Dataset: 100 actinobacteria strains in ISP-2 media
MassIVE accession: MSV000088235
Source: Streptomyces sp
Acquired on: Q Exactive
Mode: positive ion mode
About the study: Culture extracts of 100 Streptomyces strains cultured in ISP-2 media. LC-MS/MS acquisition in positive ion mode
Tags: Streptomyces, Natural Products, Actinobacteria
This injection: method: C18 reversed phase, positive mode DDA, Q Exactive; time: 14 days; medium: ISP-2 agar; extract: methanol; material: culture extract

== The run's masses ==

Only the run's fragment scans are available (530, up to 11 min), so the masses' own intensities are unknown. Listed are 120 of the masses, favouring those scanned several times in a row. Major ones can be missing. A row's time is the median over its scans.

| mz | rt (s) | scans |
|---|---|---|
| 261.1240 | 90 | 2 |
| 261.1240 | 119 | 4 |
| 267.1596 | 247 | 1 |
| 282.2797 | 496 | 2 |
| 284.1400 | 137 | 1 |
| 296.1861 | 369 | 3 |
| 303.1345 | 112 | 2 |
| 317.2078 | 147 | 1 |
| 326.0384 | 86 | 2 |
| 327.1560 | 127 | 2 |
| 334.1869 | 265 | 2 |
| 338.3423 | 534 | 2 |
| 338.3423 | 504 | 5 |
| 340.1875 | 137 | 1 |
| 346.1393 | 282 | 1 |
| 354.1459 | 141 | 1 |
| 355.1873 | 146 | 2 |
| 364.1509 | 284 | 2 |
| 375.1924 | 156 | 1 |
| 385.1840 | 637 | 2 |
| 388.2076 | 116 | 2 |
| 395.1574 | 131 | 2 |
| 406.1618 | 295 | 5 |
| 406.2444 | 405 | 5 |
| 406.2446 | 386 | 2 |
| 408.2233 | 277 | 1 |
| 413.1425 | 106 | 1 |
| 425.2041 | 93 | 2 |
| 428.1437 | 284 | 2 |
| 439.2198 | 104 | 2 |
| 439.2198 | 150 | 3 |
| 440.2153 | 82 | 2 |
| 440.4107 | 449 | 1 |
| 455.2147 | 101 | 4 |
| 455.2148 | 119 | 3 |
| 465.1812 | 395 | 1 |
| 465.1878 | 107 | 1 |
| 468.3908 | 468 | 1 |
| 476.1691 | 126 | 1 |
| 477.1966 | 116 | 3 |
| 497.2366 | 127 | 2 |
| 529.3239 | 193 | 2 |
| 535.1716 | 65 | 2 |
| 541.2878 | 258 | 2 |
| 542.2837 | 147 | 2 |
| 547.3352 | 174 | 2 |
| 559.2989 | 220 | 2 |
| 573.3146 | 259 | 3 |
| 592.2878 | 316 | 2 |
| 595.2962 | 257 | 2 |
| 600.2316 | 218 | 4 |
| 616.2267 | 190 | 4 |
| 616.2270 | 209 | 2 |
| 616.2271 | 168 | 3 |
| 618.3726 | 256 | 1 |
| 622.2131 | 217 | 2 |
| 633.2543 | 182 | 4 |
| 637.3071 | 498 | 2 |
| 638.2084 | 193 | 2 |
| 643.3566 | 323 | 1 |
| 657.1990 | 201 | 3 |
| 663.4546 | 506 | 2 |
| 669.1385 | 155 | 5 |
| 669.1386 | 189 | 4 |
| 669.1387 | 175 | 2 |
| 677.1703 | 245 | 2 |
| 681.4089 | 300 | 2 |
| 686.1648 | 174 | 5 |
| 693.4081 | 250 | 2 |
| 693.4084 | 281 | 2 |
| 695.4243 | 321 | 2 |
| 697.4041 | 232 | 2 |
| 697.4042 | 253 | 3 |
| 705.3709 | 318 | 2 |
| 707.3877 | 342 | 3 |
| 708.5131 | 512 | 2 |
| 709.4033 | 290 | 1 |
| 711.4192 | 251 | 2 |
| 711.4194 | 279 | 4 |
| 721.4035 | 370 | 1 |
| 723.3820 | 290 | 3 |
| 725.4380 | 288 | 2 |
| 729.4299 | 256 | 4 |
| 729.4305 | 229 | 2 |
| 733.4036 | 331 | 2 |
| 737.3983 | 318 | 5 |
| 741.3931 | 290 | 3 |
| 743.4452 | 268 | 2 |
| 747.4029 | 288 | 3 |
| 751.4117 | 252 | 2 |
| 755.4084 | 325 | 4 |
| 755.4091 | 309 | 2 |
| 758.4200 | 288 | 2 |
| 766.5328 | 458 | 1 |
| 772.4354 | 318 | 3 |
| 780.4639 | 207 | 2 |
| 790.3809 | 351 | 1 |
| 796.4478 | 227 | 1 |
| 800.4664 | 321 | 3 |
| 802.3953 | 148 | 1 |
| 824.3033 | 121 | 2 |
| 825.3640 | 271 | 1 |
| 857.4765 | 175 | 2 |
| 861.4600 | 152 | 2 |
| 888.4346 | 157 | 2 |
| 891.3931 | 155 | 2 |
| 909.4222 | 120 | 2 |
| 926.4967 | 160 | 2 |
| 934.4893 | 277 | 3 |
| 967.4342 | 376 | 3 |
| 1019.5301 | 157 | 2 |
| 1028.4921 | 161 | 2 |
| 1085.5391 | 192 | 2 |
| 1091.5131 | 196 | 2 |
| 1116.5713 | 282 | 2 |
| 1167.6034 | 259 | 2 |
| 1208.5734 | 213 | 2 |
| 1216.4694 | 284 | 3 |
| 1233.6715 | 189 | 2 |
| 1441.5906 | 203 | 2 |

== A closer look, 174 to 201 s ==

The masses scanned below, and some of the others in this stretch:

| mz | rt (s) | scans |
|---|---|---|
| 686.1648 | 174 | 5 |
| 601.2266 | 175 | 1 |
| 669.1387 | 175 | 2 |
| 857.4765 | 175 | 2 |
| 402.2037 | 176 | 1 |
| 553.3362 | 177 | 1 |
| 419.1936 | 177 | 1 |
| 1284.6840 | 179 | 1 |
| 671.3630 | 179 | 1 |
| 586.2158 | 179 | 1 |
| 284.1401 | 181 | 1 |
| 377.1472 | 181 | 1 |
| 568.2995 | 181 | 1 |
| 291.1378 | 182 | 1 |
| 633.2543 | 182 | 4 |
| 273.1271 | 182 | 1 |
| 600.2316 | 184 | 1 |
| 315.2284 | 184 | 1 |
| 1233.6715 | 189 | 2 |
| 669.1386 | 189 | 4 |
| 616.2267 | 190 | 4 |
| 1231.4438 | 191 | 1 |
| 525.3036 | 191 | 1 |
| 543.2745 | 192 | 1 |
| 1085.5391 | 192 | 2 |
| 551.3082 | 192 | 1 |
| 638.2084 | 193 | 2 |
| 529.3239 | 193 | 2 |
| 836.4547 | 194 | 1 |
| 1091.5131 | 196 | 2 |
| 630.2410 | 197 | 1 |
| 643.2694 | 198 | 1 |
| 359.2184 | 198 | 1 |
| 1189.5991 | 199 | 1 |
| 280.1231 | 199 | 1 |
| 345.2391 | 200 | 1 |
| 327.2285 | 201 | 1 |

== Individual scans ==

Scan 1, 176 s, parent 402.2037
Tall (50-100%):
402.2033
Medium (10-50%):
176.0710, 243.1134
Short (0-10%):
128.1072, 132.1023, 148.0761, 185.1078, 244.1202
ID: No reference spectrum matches. Formula candidates: C21H28N3O5+ 0.25. Low-mass fragments fit 128.1072 C7H14NO+.

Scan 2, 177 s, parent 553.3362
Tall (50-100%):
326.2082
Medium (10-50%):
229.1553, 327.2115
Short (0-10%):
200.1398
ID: C26H45N6O7+; most likely C26H44N6O7 as [M+H]+. No structure assigned.
Assigned peaks:
- m/z 326.2082 C16H28N3O4+
- m/z 229.1553 C11H21N2O3+
- m/z 200.1398 C9H18N3O2+

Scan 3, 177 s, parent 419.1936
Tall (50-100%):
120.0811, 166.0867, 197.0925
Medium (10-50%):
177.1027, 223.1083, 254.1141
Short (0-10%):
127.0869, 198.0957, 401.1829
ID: C20H27N4O6+; most likely C20H26N4O6 as [M+H]+. No structure assigned.
Assigned peaks:
- m/z 401.1829 C20H25N4O5+ (loss of H2O)
- m/z 254.1141 C11H16N3O4+ (loss of C9H11NO2)
- m/z 223.1083 C11H15N2O3+ (loss of C9H12N2O3)
- m/z 197.0925 C9H13N2O3+
- m/z 177.1027 C10H13N2O+
- m/z 166.0867 C9H12NO2+
- m/z 127.0869 C6H11N2O+
- m/z 120.0811 C8H10N+

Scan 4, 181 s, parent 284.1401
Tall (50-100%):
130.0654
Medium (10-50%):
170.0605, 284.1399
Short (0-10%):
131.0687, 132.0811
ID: C16H17N3O2, seen as [M+H]+. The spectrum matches cyclo(L-Trp-L-Pro), O=C1NC(Cc2c[nH]c3ccccc23)C(=O)N2CCCC12 (MSI level 2).
Assigned peaks:
- m/z 284.1399 C16H18N3O2+ (precursor)
- m/z 170.0605 C11H8NO+ (loss of C5H10N2O)
- m/z 132.0811 C9H10N+ (loss of C7H8N2O2)
- m/z 130.0654 C9H8N+ indolylmethyl (quinolinium)

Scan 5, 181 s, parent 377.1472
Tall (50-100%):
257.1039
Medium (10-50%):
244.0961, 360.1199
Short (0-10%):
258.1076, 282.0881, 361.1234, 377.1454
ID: [M+H]+ of C17H20N4O6, probably Riboflavin, Cc1cc2nc3c(=O)[nH]c(=O)nc-3n(CC(O)C(O)C(O)CO)c2cc1C. Class: Pteridines and derivatives.
Assigned peaks:
- m/z 377.1454 C17H21N4O6+ (precursor)
- m/z 360.1199 C17H18N3O6+ (loss of NH3)
- m/z 282.0881 C15H12N3O3+
- m/z 257.1039 C13H13N4O2+ (loss of C4H8O4)
- m/z 244.0961 C14H14NO3+ (loss of C3H7N3O3)
Ranked candidates for C17H20N4O6 [M+H]+:
- Riboflavin, Cc1cc2nc3c(=O)[nH]c(=O)nc-3n(CC(O)C(O)C(O)CO)c2cc1C: 80%
- something else: 20%

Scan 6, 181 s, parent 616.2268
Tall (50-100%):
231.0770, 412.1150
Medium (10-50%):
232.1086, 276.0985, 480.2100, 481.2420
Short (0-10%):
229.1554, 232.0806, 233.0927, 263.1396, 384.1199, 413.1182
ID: Tentative composition C28H34N5O11+.
Assigned peaks:
- m/z 481.2420 C26H33N4O5+ (loss of C2HNO6)
- m/z 480.2100 C21H30N5O8+ (loss of C7H4O3)
- m/z 412.1150 C20H18N3O7+
- m/z 384.1199 C19H18N3O6+
- m/z 276.0985 C13H14N3O4+
- m/z 263.1396 C14H19N2O3+
- m/z 233.0927 C12H13N2O3+
- m/z 232.1086 C12H14N3O2+
- m/z 231.0770 C12H11N2O3+
- m/z 229.1554 C11H21N2O3+

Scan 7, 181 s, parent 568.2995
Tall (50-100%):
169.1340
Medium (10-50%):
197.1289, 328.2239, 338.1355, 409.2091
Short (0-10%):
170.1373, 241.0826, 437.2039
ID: C26H42N5O9+; most likely C26H41N5O9 as [M+H]+. No structure assigned. Class: Polypeptides.
Assigned peaks:
- m/z 437.2039 C20H29N4O7+ (loss of C6H13NO2)
- m/z 409.2091 C19H29N4O6+ (loss of C7H13NO3)
- m/z 338.1355 C15H20N3O6+
- m/z 328.2239 C16H30N3O4+
- m/z 241.0826 C10H13N2O5+
- m/z 197.1289 C10H17N2O2+
- m/z 169.1340 C9H17N2O+
Ranked candidates for C26H41N5O9 [M+H]+:
- CC(C)CC(NC(=O)C(NC(=O)C1CCCN1C(=O)C(CCC(=O)O)NC(=O)C1CCC(=O)N1)C(C)C)C(=O)O (in silico): 8%
- CCC(C)C(NC(=O)C(NC(=O)C1CCCN1C(=O)C(CCC(=O)O)NC(=O)C1CCC(=O)N1)C(C)C)C(=O)O (in silico): 3%
- something else: 89%

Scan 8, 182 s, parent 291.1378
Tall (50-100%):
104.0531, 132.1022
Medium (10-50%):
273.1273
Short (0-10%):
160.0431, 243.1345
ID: C12H23N2O4S+; most likely C12H22N2O4S as [M+H]+. No structure assigned. Class: Carboxylic acids and derivatives.
Assigned peaks:
- m/z 273.1273 C12H21N2O3S+ (loss of H2O)
- m/z 243.1345 C11H19N2O4+ (loss of CH4S)
- m/z 160.0431 C6H10NO2S+ (loss of C6H13NO2)
- m/z 132.1022 C6H14NO2+ (loss of C6H9NO2S)
- m/z 104.0531 C4H10NS+ (loss of C8H13NO4)
Ranked candidates for C12H22N2O4S [M+H]+:
- CSCCC(NC=O)C(=O)NC(CC(C)C)C(=O)O: 18%
- CCC(C)C(NC(=O)C(CCSC)NC=O)C(=O)O (in silico): 6%
- something else: 76%

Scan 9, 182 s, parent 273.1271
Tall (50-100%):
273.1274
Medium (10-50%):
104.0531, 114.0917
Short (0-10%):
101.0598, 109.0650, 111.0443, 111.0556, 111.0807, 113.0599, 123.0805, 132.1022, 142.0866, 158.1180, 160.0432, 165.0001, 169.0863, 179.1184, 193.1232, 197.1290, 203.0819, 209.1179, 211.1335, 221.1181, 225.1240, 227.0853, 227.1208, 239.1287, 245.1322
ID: Tentative composition C12H21N2O3S+.
Assigned peaks:
- m/z 273.1274 C12H21N2O3S+ (precursor)
- m/z 245.1322 C11H21N2O2S+ (loss of CO)
- m/z 227.1208 C11H19N2OS+ (loss of CH2O2)
- m/z 227.0853 C10H15N2O2S+ (loss of C2H6O)
- m/z 225.1240 C11H17N2O3+ (loss of CH4S)
- m/z 211.1335 C12H19O3+ (loss of H2N2S)
- m/z 209.1179 C12H17O3+ (loss of H4N2S)
- m/z 197.1290 C10H17N2O2+ (loss of C2H4OS)
- m/z 193.1232 C12H17O2+ (loss of H4N2OS)
- m/z 179.1184 C10H15N2O+ (loss of C2H6O2S)
- m/z 169.0863 C9H13O3+ (loss of C3H8N2S)
- m/z 160.0432 C6H10NO2S+ (loss of C6H11NO)
- m/z 158.1180 C8H16NO2+ (loss of C4H5NOS)
- m/z 142.0866 C7H12NO2+ (loss of C5H9NOS)
- m/z 132.1022 C6H14NO2+ (loss of C6H7NOS)
- m/z 123.0805 C8H11O+ (loss of C4H10N2O2S)
- m/z 114.0917 C6H12NO+ (loss of C6H9NO2S)
- m/z 113.0599 C6H9O2+ (loss of C6H12N2OS)
- m/z 111.0807 C7H11O+ (loss of C5H10N2O2S)
- m/z 111.0556 C5H7N2O+ (loss of C7H14O2S)
- m/z 111.0443 C6H7O2+ (loss of C6H14N2OS)
- m/z 109.0650 C7H9O+ (loss of C5H12N2O2S)
- m/z 104.0531 C4H10NS+ (loss of C8H11NO3)
- m/z 101.0598 C5H9O2+ (loss of C7H12N2OS)

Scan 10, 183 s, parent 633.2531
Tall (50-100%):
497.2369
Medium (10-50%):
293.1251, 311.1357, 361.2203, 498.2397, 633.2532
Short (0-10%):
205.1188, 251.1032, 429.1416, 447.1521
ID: Level 3: related to the [M+H]+ ion of Mirubactin, N=C(N)NCCCC(NC(=O)c1cccc(O)c1O)C(=O)NC(CCCN(C=O)OC(=O)c1cccc(O)c1O)C(=O)O, with +C2H4 (+28.0313 Da). That gives C28H36N6O11 ([M+H]+).
Assigned peaks:
- m/z 633.2532 C28H37N6O11+ (precursor)
- m/z 447.1521 C20H23N4O8+ (loss of C8H14N2O3)
- m/z 311.1357 C13H19N4O5+
- m/z 293.1251 C13H17N4O4+

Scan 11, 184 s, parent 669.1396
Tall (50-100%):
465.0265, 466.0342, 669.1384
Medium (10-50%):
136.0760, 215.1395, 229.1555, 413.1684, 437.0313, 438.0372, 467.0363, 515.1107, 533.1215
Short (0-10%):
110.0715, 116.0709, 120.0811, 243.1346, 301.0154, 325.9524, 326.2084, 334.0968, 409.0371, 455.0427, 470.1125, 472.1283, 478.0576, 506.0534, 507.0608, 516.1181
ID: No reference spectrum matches. No formula scored well. Low-mass fragments fit 136.0760 C8H10NO+, 120.0811 C8H10N+, 116.0709 C5H10NO2+.

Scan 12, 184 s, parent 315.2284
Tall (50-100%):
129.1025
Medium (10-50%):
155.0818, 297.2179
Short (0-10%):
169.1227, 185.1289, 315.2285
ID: C16H31N2O4+; most likely C16H30N2O4 as [M+H]+. No structure assigned. Class: Carboxylic acids and derivatives.
Assigned peaks:
- m/z 315.2285 C16H31N2O4+ (precursor)
- m/z 297.2179 C16H29N2O3+ (loss of H2O)
- m/z 185.1289 C9H17N2O2+ (loss of C7H14O2)
- m/z 169.1227 C10H17O2+ (loss of C6H14N2O2)
- m/z 155.0818 C7H11N2O2+ (loss of C9H20O2)
- m/z 129.1025 C6H13N2O+ (loss of C10H18O3)

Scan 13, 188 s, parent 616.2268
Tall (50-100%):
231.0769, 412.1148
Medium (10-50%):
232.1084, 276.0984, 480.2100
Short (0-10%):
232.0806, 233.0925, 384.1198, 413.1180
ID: Tentative composition C28H34N5O11+.
Assigned peaks:
- m/z 480.2100 C21H30N5O8+ (loss of C7H4O3)
- m/z 412.1148 C20H18N3O7+
- m/z 384.1198 C19H18N3O6+
- m/z 276.0984 C13H14N3O4+
- m/z 233.0925 C12H13N2O3+
- m/z 232.1084 C12H14N3O2+
- m/z 231.0769 C12H11N2O3+

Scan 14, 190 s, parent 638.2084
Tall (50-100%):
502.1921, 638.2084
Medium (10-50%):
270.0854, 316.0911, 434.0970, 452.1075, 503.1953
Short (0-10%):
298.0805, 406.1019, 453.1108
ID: The ion is C28H33N5NaO11+. This ion alone may not settle the call.
Assigned peaks:
- m/z 638.2084 C28H33N5NaO11+ (precursor)
- m/z 298.0805 C13H13N3NaO4+
- m/z 270.0854 C12H13N3NaO3+

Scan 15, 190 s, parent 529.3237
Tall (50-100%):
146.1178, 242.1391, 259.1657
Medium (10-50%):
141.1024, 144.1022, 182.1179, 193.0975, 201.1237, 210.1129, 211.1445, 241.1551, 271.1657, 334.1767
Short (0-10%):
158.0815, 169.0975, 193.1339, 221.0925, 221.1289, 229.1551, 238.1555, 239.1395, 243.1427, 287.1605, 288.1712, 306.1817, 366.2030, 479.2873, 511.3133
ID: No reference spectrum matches. Formula candidates: C25H45N4O8+ 0.18. Low-mass fragments fit 146.1178 C7H16NO2+, 144.1022 C7H14NO2+, 141.1024 C7H13N2O+.

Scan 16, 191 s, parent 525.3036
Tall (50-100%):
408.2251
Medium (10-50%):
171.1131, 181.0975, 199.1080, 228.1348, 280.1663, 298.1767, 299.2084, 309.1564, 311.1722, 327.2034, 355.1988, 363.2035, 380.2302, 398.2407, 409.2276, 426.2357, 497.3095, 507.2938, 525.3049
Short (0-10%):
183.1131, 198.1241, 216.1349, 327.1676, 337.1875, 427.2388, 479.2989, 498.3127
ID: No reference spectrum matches. No formula scored well. Precursor loses H2O to 507.2938, CO to 497.3095.

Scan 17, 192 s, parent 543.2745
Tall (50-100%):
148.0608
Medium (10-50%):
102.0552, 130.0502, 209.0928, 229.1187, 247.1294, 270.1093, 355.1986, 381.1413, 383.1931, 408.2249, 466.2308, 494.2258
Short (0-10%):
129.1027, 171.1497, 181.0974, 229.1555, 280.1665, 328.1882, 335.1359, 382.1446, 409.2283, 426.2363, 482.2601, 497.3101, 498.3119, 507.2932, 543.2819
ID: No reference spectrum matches. No formula scored well. Low-mass fragments fit 171.1497 C9H19N2O+, 130.0502 C5H8NO3+, 129.1027 C6H13N2O+, 102.0552 C4H8NO2+.

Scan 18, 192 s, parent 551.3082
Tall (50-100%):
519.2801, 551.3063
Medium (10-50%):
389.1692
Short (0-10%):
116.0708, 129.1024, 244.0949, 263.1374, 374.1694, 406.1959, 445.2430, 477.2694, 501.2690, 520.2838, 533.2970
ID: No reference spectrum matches. Formula candidates: C27H43N4O8+ 0.13. Precursor loses CH4O to 519.2801. Low-mass fragments fit 129.1024 C6H13N2O+.

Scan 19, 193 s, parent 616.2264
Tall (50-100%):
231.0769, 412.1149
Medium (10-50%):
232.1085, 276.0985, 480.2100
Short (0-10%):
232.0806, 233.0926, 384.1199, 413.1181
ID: Tentative composition C28H34N5O11+.
Assigned peaks:
- m/z 480.2100 C21H30N5O8+ (loss of C7H4O3)
- m/z 412.1149 C20H18N3O7+
- m/z 384.1199 C19H18N3O6+
- m/z 276.0985 C13H14N3O4+
- m/z 233.0926 C12H13N2O3+
- m/z 232.1085 C12H14N3O2+
- m/z 231.0769 C12H11N2O3+

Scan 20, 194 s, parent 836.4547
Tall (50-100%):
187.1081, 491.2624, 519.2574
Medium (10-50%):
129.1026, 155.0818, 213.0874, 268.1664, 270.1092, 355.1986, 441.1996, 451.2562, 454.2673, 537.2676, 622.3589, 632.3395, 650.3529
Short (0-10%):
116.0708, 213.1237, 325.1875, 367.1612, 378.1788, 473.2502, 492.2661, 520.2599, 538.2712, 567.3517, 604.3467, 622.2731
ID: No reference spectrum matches. No formula scored well. Low-mass fragments fit 129.1026 C6H13N2O+, 116.0708 C5H10NO2+.

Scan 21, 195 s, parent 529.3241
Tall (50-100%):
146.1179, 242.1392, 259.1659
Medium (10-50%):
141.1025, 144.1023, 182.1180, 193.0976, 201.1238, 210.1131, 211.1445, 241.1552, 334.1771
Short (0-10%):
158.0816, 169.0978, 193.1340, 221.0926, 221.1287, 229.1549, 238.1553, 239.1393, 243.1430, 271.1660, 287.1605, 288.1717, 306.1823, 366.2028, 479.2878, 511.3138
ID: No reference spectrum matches. Formula candidates: C28H46N2NaO6+ 0.21. Low-mass fragments fit 158.0816 C7H12NO3+, 146.1179 C7H16NO2+, 144.1023 C7H14NO2+, 141.1025 C7H13N2O+.

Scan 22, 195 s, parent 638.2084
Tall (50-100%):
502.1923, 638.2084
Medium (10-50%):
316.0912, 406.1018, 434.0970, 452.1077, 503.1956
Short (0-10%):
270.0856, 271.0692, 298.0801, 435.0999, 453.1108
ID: Tentative composition C28H33N5NaO11+. This ion alone may not settle the call.
Assigned peaks:
- m/z 638.2084 C28H33N5NaO11+ (precursor)
- m/z 298.0801 C13H13N3NaO4+
- m/z 271.0692 C12H12N2NaO4+
- m/z 270.0856 C12H13N3NaO3+

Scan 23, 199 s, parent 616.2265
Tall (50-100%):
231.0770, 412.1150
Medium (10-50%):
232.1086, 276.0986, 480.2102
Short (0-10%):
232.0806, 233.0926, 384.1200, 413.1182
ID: Tentative composition C28H34N5O11+. Class: Carboxylic acids and derivatives.
Assigned peaks:
- m/z 480.2102 C21H30N5O8+ (loss of C7H4O3)
- m/z 412.1150 C20H18N3O7+
- m/z 384.1200 C19H18N3O6+
- m/z 276.0986 C13H14N3O4+
- m/z 233.0926 C12H13N2O3+
- m/z 232.1086 C12H14N3O2+
- m/z 231.0770 C12H11N2O3+

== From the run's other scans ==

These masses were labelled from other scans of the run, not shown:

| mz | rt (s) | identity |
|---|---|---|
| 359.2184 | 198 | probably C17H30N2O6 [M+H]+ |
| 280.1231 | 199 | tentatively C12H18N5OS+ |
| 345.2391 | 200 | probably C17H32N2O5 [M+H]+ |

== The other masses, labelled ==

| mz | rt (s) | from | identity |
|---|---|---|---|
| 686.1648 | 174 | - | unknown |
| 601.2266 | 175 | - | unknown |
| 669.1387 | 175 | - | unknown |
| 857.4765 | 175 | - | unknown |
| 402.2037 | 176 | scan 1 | unknown |
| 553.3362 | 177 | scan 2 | probably C26H44N6O7 [M+H]+ |
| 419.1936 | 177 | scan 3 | probably C20H26N4O6 [M+H]+ |
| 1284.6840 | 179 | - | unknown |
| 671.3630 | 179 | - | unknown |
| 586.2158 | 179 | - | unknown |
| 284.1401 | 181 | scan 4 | putatively cyclo(L-Trp-L-Pro), C16H17N3O2 [M+H]+ |
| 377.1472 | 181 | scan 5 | likely Riboflavin, C17H20N4O6 [M+H]+ |
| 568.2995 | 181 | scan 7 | probably C26H41N5O9 [M+H]+ |
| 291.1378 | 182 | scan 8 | probably C12H22N2O4S [M+H]+ |
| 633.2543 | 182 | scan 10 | probably C28H36N6O11 [M+H]+ |
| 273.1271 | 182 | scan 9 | tentatively C12H21N2O3S+ |
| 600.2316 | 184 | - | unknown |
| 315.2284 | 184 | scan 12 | probably C16H30N2O4 [M+H]+ |
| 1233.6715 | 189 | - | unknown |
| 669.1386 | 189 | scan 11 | unknown |
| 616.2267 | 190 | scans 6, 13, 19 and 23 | tentatively C28H34N5O11+ |
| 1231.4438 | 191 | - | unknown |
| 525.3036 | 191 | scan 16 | unknown |
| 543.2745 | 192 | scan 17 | unknown |
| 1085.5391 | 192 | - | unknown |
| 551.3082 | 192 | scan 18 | unknown |
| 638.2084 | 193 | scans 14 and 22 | probably C28H33N5NaO11+ |
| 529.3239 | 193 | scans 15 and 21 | unknown |
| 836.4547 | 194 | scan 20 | unknown |
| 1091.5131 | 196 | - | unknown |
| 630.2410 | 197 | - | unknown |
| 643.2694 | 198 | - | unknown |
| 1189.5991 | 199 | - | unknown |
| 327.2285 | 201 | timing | probably [M+H-H2O]+ of the molecule that gives 345.2391 (C17H32N2O5) |

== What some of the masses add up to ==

- At 200 s, 2 masses probably come from one molecule, C17H32N2O5: 345.2391 [M+H]+ and 327.2285 [M+H-H2O]+.